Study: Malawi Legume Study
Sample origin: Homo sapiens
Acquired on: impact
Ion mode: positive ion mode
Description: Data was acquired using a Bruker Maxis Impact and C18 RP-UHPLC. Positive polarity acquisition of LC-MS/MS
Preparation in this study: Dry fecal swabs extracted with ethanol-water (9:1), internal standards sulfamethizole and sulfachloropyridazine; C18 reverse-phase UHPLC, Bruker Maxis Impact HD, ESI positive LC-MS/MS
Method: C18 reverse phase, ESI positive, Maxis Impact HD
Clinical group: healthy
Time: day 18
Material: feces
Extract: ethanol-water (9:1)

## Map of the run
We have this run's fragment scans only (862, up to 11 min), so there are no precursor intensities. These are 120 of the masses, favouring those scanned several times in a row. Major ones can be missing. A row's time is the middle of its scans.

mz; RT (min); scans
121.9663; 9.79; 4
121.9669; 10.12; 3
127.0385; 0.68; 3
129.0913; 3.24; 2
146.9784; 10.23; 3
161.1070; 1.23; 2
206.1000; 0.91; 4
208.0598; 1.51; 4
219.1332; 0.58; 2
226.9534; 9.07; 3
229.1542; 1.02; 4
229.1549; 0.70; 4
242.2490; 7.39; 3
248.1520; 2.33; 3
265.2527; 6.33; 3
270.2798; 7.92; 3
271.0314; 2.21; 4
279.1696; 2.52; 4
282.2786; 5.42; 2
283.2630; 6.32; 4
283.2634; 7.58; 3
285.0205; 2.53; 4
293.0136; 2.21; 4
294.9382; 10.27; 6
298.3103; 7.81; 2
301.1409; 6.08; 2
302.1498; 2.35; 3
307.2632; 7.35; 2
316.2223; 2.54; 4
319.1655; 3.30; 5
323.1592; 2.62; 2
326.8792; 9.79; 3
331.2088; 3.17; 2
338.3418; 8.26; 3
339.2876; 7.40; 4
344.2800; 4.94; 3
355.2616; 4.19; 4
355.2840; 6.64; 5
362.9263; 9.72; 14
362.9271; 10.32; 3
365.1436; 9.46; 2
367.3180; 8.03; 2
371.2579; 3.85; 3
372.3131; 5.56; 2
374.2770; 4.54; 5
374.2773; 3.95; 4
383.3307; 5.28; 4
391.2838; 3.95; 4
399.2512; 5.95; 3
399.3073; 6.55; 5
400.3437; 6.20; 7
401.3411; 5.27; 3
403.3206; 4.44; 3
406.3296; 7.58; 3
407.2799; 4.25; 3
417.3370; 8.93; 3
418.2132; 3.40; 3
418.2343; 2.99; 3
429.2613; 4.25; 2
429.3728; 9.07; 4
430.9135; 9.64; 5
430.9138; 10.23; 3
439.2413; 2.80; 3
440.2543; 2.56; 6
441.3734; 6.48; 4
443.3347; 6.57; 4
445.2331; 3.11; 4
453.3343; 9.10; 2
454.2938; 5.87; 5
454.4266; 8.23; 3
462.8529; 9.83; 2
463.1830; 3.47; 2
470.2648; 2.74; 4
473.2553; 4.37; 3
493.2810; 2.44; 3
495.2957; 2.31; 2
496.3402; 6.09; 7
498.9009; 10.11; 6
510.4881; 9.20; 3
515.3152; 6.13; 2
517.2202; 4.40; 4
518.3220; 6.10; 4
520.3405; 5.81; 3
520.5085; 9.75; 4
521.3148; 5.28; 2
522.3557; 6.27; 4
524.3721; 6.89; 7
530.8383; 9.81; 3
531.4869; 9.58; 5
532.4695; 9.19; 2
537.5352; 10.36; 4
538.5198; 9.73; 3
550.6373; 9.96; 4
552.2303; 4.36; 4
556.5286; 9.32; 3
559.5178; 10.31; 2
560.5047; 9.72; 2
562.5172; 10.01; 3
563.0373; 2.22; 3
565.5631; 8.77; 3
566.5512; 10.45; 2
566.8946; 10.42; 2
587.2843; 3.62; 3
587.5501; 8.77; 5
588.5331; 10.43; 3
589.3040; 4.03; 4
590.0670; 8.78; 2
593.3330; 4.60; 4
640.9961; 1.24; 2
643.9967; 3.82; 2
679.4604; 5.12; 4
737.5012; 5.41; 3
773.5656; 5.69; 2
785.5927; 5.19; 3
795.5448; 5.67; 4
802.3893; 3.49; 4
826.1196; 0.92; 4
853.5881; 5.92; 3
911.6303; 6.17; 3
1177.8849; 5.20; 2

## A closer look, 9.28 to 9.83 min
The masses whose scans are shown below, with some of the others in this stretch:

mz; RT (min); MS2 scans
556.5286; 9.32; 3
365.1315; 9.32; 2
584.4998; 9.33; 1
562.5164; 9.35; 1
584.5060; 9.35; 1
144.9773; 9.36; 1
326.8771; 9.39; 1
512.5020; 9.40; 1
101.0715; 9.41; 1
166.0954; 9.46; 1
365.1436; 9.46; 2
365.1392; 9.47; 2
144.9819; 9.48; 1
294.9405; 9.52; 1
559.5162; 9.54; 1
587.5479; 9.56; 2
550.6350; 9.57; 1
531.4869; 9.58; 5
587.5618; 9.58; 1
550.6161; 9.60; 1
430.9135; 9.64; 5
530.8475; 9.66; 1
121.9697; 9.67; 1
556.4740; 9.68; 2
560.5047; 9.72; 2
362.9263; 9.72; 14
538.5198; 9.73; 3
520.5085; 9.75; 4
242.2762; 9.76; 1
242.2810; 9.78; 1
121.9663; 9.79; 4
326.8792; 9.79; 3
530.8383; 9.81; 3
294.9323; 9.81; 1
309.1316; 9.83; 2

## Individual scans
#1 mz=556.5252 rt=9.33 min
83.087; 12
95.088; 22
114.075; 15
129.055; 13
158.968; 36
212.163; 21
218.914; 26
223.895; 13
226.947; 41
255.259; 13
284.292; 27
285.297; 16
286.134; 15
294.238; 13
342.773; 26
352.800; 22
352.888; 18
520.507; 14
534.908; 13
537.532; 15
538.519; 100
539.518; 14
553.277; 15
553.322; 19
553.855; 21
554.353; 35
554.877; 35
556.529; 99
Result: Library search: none. No formula scored well. Losses from the precursor: 2 H2O to 520.507. Small ions: 83.087 C6H11+.

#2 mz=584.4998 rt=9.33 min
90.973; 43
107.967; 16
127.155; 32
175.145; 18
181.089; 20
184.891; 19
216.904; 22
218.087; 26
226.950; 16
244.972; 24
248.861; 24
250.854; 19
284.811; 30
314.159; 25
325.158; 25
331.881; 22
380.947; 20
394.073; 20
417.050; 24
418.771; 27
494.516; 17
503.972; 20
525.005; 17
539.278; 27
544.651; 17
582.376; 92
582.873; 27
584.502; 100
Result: Ion formula C36H67NNaO3+; adduct and structure open. This ion alone may not settle the call. Some main peaks are unassigned, so the spectrum may be mixed.

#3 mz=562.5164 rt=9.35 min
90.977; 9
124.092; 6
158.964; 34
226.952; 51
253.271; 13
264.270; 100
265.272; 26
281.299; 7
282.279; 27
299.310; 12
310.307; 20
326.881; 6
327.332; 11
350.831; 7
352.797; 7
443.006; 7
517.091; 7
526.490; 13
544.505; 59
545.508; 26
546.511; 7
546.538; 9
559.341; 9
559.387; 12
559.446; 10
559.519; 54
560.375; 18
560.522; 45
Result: Ion formula C36H68NO3+; adduct and structure open. A better scan would help confirm this. Some main peaks are unassigned, so the spectrum may be mixed.

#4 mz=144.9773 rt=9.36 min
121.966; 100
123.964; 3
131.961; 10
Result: Reads as inorganic or metal-containing ion. Confidence 0.80.

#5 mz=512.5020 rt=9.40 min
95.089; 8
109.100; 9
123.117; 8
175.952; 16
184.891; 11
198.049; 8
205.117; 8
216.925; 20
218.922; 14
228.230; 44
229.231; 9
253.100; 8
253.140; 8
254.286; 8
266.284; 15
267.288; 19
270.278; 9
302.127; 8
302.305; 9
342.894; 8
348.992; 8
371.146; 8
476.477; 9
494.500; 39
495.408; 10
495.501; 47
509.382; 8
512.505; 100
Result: Best ion formula, uncertain: C32H66NO3+.

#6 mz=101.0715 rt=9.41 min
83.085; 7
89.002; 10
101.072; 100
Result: Ion formula C4H9N2O+; adduct and structure open. A better scan would help confirm this.

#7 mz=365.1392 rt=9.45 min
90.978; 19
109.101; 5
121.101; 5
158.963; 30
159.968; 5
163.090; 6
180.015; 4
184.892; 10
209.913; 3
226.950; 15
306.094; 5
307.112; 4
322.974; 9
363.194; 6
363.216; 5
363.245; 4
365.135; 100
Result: Best ion formula, uncertain: C20H22NaO5+. A better scan would help confirm this.

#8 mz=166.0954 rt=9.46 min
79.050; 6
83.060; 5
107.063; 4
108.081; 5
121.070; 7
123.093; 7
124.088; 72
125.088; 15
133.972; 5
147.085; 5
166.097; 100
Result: Best ion formula, uncertain: C10H13O2+. What was isolated is the M+1 isotope of that ion. Confidence 0.54.

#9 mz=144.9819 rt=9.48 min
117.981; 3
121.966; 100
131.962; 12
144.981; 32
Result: Reads as chromium adduct ion (CrC2H7NO3+). A better scan would help confirm this. Confidence 0.62.

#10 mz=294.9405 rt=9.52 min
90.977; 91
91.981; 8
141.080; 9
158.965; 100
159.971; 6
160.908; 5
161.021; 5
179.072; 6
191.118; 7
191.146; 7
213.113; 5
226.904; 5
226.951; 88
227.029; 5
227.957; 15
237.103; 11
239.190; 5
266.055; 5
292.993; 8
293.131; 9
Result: Reads as salt cluster ion. Confidence 0.97.

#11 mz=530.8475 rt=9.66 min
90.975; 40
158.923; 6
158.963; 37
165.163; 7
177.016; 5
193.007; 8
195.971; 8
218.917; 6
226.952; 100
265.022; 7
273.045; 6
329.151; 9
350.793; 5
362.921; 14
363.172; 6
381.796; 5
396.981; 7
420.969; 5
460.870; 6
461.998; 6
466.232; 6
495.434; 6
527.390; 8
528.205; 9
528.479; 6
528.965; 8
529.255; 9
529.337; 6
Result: Reads as inorganic or metal-containing ion. A better scan would help confirm this. Confidence 0.51.

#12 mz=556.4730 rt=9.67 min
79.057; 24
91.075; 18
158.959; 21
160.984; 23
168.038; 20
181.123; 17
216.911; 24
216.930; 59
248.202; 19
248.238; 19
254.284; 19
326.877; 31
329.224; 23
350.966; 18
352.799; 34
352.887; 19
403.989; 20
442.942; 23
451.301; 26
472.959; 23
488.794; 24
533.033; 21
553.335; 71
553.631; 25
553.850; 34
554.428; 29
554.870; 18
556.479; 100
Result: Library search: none. No formula scored well. Small ions: 91.075 C4H11O2+.

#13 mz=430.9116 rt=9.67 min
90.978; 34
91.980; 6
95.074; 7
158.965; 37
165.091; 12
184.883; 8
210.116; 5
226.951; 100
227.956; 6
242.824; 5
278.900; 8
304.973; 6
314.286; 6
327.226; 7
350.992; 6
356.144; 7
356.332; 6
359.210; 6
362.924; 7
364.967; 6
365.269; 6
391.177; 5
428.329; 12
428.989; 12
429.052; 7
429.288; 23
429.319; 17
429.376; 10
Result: Reads as salt cluster ion. A better scan would help confirm this. Confidence 0.68.

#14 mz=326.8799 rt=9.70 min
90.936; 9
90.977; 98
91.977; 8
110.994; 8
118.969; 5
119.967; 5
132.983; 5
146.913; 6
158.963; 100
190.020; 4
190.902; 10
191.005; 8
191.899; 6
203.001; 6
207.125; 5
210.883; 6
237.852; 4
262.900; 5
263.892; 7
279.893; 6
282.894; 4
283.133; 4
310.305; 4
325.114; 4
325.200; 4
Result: Reads as salt cluster ion (C2H4O4Cl2F3Na3K+). A better scan would help confirm this. Confidence 0.86.

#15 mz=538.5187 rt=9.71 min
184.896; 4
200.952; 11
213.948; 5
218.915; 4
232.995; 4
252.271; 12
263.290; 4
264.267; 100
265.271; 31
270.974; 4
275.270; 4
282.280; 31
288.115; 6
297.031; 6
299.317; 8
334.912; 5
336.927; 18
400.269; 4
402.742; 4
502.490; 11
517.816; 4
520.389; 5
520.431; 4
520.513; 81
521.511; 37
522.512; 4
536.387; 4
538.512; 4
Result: [M+H]+ of Cer 18:1;O2/16:0, C34H67NO3 (rule-based lipid annotation).
Annotated peaks: 520.513: C34H66NO2+ (H2O lost); 282.280: C18H36NO+; 264.267: C18H34N+

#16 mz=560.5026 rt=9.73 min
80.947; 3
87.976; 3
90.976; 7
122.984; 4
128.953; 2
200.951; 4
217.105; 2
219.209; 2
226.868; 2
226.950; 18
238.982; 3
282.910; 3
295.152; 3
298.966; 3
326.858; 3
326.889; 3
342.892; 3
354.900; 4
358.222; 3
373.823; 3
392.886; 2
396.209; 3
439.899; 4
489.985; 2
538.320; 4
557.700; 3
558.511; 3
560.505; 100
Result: Comes out with scan 15, and together they fit one molecule, C34H67NO3, as [M+H]+ there and [M+Na]+ here. Without that clue: Best ion formula, uncertain: C36H66NO3+. A better scan would help confirm this.

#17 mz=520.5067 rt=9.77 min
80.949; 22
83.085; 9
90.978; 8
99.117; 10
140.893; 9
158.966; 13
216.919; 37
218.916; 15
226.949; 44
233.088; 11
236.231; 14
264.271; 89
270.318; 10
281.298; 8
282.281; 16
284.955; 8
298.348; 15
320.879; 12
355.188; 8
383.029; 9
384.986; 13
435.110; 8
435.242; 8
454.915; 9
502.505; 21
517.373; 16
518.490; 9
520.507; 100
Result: Elutes with scan 15, and the two masses fit one molecule, C34H67NO3, as [M+H]+ there and [M+H-H2O]+ here. So this ion is probably C34H66NO2+.

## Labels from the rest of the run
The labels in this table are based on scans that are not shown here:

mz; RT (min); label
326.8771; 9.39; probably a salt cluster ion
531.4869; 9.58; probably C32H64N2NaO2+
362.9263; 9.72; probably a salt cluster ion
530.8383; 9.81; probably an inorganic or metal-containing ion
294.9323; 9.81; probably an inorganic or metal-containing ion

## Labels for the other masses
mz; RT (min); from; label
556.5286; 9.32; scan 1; unassigned
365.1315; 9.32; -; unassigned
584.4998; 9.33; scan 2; probably C36H67NNaO3+ (the spectrum may be mixed)
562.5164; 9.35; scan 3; probably C36H68NO3+ (the spectrum may be mixed)
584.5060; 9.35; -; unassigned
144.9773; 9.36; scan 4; probably an inorganic or metal-containing ion
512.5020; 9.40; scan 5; tentatively C32H66NO3+
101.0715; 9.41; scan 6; probably C4H9N2O+
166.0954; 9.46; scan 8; perhaps an isotope peak of C10H13O2+
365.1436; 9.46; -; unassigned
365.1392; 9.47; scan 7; tentatively C20H22NaO5+
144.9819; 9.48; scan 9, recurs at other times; probably a chromium adduct ion (perhaps background, or a peak's tail)
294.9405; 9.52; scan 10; probably a salt cluster ion
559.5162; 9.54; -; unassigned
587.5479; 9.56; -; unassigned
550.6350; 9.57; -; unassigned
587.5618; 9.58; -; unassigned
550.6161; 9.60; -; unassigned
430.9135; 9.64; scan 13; probably a salt cluster ion
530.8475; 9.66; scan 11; probably an inorganic or metal-containing ion
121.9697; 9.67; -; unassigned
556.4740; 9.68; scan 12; unassigned
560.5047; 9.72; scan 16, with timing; tentatively C36H66NO3+, though it may just be [M+Na]+ of the molecule that gives 538.5198 (Cer 18:1;O2/16:0)
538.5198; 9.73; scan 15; Cer 18:1;O2/16:0, C34H67NO3 [M+H]+
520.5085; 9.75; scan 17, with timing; probably [M+H-H2O]+ of the molecule that gives 538.5198 (Cer 18:1;O2/16:0)
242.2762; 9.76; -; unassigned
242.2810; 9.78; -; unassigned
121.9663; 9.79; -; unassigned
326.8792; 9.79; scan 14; probably a salt cluster ion
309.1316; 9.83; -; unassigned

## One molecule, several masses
- At 9.73 min, 2 masses probably come from one molecule, Cer 18:1;O2/16:0 (C34H67NO3): 538.5198 [M+H]+ and 520.5085 [M+H-H2O]+.